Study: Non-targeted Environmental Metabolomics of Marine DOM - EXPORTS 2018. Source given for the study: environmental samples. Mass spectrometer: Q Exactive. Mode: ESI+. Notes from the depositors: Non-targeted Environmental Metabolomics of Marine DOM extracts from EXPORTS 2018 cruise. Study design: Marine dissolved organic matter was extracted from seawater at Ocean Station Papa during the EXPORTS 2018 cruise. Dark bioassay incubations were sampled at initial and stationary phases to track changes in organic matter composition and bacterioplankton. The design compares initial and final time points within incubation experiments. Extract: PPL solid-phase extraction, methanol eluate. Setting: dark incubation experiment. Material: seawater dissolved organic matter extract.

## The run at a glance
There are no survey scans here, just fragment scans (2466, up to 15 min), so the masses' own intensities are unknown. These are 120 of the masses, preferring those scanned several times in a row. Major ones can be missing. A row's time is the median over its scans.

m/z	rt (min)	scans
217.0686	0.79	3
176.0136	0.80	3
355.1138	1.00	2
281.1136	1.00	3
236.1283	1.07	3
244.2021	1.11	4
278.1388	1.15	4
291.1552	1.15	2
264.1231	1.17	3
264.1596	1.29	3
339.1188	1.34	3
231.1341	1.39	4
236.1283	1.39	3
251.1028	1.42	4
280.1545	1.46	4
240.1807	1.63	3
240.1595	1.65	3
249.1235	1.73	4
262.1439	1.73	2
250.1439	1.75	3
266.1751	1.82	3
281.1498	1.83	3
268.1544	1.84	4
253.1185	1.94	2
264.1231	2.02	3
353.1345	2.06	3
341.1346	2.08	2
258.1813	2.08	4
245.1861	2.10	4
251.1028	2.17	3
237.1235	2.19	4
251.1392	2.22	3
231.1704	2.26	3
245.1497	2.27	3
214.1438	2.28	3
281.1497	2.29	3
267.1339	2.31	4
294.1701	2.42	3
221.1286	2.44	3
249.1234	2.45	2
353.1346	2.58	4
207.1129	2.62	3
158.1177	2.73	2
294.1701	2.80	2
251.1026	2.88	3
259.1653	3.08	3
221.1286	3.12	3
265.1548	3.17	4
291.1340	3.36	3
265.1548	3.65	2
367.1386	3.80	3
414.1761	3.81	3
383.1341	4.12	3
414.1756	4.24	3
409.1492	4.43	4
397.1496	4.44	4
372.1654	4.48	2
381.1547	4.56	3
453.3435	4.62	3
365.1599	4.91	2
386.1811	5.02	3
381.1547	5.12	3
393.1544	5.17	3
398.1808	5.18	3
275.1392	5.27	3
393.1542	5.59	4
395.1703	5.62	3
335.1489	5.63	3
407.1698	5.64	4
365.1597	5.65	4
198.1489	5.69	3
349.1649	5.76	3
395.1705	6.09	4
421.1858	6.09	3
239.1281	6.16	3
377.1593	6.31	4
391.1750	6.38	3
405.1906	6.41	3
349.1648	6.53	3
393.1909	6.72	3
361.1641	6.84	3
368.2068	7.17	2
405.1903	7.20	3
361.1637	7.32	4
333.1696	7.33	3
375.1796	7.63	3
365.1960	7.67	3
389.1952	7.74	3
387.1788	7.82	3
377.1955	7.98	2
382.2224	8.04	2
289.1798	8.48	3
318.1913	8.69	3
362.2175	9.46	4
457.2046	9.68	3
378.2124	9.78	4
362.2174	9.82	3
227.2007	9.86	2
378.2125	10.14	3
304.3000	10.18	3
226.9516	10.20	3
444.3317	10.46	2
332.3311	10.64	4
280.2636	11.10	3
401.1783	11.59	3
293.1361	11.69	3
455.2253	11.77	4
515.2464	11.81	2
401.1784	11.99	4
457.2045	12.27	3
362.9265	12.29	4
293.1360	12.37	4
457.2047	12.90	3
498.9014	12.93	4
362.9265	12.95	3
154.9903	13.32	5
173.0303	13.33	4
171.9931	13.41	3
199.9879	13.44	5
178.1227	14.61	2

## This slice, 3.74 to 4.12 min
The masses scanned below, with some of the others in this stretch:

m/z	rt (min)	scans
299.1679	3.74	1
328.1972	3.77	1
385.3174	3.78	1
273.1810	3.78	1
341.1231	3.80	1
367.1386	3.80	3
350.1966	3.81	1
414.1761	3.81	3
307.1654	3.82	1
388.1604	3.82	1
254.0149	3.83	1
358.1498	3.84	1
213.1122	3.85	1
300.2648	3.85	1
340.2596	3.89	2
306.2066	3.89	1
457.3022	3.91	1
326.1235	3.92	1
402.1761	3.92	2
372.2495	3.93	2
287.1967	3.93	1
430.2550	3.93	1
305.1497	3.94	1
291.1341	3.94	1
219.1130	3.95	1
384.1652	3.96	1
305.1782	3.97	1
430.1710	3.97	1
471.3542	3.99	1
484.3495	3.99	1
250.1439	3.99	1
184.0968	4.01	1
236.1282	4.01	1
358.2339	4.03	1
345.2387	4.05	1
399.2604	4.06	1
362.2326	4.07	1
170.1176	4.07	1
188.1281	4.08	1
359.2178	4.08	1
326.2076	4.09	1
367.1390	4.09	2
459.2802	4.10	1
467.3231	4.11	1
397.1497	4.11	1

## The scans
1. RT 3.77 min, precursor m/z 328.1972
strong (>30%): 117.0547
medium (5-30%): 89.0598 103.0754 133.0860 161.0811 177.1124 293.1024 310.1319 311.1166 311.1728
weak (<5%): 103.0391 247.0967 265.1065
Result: Tentatively COC(=O)COCCOCCOCCOCCOCCO or a related isomer (C13H26O8, [M+NH4]+).
Candidates for C13H26O8 [M+NH4]+, with the chance of each: COC(=O)COCCOCCOCCOCCOCCO: 0.24; not listed: 0.76

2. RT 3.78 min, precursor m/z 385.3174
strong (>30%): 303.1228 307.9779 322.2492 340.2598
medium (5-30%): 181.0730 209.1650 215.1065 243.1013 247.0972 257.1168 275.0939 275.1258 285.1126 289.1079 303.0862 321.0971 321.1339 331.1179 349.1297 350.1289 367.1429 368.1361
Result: Neutral losses: C2H7N to 340.2598.

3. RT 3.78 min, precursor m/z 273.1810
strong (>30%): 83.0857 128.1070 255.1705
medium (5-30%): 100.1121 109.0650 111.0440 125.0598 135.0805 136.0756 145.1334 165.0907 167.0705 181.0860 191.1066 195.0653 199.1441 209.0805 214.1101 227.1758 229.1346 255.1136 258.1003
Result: Ion C13H25N2O4+, likely [M+H]+ of C13H24N2O4; structure open.

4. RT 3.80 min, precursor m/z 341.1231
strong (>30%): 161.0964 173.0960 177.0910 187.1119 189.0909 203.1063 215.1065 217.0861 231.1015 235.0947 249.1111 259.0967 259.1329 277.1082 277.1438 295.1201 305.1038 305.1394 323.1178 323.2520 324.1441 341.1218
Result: Ion C16H21O8+, likely [M+H]+ of C16H20O8; structure open.

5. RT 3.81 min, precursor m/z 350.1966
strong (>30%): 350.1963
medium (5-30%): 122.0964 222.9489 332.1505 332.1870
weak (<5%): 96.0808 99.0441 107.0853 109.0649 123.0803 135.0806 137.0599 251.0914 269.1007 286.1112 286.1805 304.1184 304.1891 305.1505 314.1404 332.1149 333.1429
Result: Neutral losses: H2O to 332.1870. Tentative composition C19H28NO5+. This scan alone may not settle the call.

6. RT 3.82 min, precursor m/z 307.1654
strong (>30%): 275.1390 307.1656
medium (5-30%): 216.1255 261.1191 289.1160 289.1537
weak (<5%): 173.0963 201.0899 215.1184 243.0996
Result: The ion is C16H23N2O4+.

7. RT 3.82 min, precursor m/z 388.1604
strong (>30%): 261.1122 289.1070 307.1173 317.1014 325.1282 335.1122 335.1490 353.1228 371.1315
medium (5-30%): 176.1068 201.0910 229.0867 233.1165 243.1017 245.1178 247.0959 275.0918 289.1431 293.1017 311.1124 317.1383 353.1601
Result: The ion is C17H26NO9+. Likely class: Prenol lipids.

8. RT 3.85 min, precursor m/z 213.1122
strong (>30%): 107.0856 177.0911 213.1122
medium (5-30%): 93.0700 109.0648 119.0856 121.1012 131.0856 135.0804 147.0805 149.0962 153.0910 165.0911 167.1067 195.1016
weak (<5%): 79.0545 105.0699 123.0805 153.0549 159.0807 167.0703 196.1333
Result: The ion is C11H17O4+.

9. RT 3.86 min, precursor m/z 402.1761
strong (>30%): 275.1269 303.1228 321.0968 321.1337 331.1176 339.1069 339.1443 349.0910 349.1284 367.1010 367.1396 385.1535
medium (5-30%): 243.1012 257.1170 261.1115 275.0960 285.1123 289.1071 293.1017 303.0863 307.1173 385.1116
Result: Neutral losses: H2O + NH3 to 367.1396. Ranked ion formulas (unconfirmed): C18H28NO9+ 0.83. If right, neutral C18H24O9, [M+NH4]+.

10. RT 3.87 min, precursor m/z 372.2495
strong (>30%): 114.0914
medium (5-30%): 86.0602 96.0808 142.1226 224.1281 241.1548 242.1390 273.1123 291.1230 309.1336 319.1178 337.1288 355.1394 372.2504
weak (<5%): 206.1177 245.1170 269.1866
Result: Fragment formulas: 242.1390 C12H20NO4+, 241.1548 C12H21N2O3+, 224.1281 C12H18NO3+, 142.1226 C8H16NO+, 114.0914 C6H12NO+, 86.0602 C4H8NO+. Ion C18H34N3O5+, likely [M+H]+ of C18H33N3O5; structure open.

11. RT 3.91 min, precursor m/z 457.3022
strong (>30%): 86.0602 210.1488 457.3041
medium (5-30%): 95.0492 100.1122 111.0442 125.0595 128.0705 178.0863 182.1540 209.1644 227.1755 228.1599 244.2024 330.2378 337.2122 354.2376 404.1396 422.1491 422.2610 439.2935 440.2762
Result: Assigned ions: 337.2122 C18H29N2O4+, 244.2024 C12H26N3O2+, 228.1599 C12H22NO3+, 210.1488 C12H20NO2+, 182.1540 C11H20NO+, 86.0602 C4H8NO+. Ion C22H41N4O6+, likely [M+H]+ of C22H40N4O6; structure open. Likely class: Carboxylic acids and derivatives.
Candidates for C22H40N4O6 [M+H]+, with the chance of each: NC(=O)CCCCC(=O)NCCCCCCNC(=O)CCCCC(=O)NCCCC(=O)O (in silico): 0.16; not listed: 0.84

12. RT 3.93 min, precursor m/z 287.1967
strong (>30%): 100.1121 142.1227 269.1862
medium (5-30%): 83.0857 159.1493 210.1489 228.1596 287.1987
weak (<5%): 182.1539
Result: Ion C14H27N2O4+, likely [M+H]+ of C14H26N2O4; structure open. Likely class: Fatty Acyls.
Candidates for C14H26N2O4 [M+H]+, with the chance of each: CC(=O)NCCCCCCNC(=O)CCCCC(=O)O (in silico): 0.17; not listed: 0.83

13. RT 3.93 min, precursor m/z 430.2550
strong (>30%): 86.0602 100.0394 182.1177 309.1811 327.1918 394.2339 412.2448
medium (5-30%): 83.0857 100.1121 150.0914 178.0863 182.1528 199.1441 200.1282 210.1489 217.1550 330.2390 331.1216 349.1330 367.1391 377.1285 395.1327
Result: Ion C20H36N3O7+, likely [M+H]+ of C20H35N3O7; structure open. Likely class: Carboxylic acids and derivatives.
Candidates for C20H35N3O7 [M+H]+, with the chance of each: O=C(O)CCCNC(=O)CCCCC(=O)NCCCCCCNC(=O)CCC(=O)O (in silico): 0.17; not listed: 0.83

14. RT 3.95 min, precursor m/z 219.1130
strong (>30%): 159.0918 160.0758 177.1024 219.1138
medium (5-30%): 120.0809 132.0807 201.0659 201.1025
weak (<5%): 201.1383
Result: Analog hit: C5:0 Serotonin | CCCCC(=O)NCCc1c[nH]c2ccc(O)cc12 | [M+H]+ | delta -42.0470 | -C3H6. (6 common, 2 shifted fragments) Likely C12H14N2O2, observed as [M+H]+. The formula is firmer than the structure.

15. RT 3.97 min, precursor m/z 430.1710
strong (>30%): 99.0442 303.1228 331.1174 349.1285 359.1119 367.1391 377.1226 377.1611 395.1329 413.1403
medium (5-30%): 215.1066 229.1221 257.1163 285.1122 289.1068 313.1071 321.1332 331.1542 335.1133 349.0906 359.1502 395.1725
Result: Assigned product ions: 395.1329 C19H23O9+, 377.1226 C19H21O8+. Ion C19H28NO10+, likely [M+NH4]+ of C19H24O10; structure open.

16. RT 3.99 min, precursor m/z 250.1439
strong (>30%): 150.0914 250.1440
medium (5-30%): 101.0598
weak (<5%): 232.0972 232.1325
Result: The ion is C14H20NO3+.

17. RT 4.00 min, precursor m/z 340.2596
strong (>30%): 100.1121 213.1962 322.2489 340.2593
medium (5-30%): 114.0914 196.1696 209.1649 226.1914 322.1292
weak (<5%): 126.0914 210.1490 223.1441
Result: Fragments: 322.2489 C18H32N3O2+, 213.1962 C12H25N2O+, 196.1696 C12H22NO+, 100.1121 C6H14N+. Ion C18H34N3O3+, likely [M+H]+ of C18H33N3O3; structure open. Likely class: Lactams.
Candidates for C18H33N3O3 [M+H]+, with the chance of each: O=C1CCCCCNC(=O)CCCCC(=O)NCCCCCCN1 (in silico): 0.17; O=C1CCCCCNC(=O)CCCCCNC(=O)CCCCCN1: 0.12; not listed: 0.71

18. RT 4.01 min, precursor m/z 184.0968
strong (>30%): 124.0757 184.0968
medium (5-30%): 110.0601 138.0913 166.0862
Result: Ion C9H14NO3+, likely [M+H]+ of C9H13NO3; structure open.
Candidates for C9H13NO3 [M+H]+, with the chance of each: CC1(C)OC(=O)C2C(=O)NCCC21: 0.07; O=C(O)CC12CCCN1C(=O)CC2 (in silico): 0.04; not listed: 0.89

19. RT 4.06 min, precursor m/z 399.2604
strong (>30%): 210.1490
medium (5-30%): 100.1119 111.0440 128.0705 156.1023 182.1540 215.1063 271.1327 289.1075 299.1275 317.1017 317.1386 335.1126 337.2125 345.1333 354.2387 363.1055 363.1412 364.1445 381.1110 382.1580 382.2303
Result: Neutral losses: CH3NO to 354.2387. Ion C19H35N4O5+, likely [M+H]+ of C19H34N4O5; structure open.

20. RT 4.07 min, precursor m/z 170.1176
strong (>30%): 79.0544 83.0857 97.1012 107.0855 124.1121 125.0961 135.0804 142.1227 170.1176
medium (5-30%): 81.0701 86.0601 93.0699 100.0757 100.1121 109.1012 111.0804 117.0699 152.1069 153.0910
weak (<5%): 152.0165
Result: The ion is C9H16NO2+.

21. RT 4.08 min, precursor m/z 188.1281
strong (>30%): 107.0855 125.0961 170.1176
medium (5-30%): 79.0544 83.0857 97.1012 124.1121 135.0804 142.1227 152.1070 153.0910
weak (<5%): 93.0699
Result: Neutral losses: H2O to 170.1176, H2O + NH3 to 153.0910, CH2O2 to 142.1227, CH2O2 + H2O to 124.1121. Fragments: 170.1176 C9H16NO2+, 125.0961 C8H13O+. [M+H]+ of C9H17NO3; best candidate, uncertain: 9-amino-9-oxononanoic acid, NC(=O)CCCCCCCC(=O)O. Likely class: Fatty Acyls.
Candidates for C9H17NO3 [M+H]+, with the chance of each: 9-amino-9-oxononanoic acid, NC(=O)CCCCCCCC(=O)O: 0.53; 8-amino-7-oxononanoic acid, CC(N)C(=O)CCCCCC(=O)O: 0.07; 8-amino-2-methyl-8-oxooctanoic acid, CC(CCCCCC(N)=O)C(=O)O: 0.05; not listed: 0.35

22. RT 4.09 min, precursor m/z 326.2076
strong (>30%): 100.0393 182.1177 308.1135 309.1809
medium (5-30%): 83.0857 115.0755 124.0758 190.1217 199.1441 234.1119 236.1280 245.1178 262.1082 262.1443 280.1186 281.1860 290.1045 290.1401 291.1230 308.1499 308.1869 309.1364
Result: Neutral losses: NH3 to 309.1809, CH3NO to 281.1860. Fragments with one fitting formula: 124.0758 C7H10NO+, 115.0755 C6H11O2+, 100.0393 C4H6NO2+, 83.0857 C6H11+. Ranked ion formulas (unconfirmed): C16H28N3O4+ 0.95. If right, neutral C16H27N3O4, [M+H]+.

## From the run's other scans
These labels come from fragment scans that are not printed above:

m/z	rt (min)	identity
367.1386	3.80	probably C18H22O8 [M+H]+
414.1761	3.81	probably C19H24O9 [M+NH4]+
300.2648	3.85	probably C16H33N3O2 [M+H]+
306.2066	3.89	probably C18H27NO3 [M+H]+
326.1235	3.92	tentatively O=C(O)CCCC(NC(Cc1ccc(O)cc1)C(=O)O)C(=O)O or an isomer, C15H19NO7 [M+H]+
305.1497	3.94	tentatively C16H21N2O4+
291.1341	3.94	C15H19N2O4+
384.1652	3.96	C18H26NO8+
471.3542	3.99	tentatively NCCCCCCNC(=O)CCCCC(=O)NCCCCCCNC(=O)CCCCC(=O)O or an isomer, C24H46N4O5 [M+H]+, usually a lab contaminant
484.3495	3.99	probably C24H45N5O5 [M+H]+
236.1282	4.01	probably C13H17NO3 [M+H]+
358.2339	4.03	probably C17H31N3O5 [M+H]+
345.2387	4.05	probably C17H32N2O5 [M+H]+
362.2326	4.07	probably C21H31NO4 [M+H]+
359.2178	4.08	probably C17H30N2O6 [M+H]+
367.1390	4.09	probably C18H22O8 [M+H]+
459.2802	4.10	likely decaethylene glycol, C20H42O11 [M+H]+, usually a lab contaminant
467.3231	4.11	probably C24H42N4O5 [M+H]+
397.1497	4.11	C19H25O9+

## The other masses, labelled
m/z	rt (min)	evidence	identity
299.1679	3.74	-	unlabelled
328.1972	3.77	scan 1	tentatively COC(=O)COCCOCCOCCOCCOCCO or an isomer, C13H26O8 [M+NH4]+, usually a lab contaminant
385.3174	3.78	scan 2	unlabelled
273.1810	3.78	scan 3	probably C13H24N2O4 [M+H]+
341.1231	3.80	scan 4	probably C16H20O8 [M+H]+
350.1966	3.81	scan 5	tentatively C19H28NO5+
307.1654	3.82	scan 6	C16H23N2O4+
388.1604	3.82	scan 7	C17H26NO9+
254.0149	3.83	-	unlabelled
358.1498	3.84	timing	probably [M+NH4]+ of the molecule that gives 341.1231 (C16H20O8)
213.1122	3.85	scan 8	C11H17O4+
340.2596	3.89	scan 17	probably C18H33N3O3 [M+H]+
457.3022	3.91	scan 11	probably C22H40N4O6 [M+H]+
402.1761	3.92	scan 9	unlabelled
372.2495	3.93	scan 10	probably C18H33N3O5 [M+H]+
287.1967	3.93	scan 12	probably C14H26N2O4 [M+H]+
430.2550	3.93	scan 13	probably C20H35N3O7 [M+H]+
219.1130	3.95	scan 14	probably C12H14N2O2 [M+H]+
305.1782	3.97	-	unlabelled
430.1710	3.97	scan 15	probably C19H24O10 [M+NH4]+
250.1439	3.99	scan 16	C14H20NO3+
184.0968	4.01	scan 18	probably C9H13NO3 [M+H]+
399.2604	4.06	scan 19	probably C19H34N4O5 [M+H]+
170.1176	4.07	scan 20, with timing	probably [M+H-H2O]+ of the molecule that gives 188.1281 (tentatively 9-amino-9-oxononanoic acid)
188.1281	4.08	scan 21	tentatively 9-amino-9-oxononanoic acid, C9H17NO3 [M+H]+
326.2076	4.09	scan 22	unlabelled

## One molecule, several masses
- At 3.80 min, 2 masses probably come from one molecule, C16H20O8: 341.1231 [M+H]+ and 358.1498 [M+NH4]+.
- At 4.08 min, 2 masses probably come from one molecule, tentatively 9-amino-9-oxononanoic acid (C9H17NO3): 188.1281 [M+H]+ and 170.1176 [M+H-H2O]+.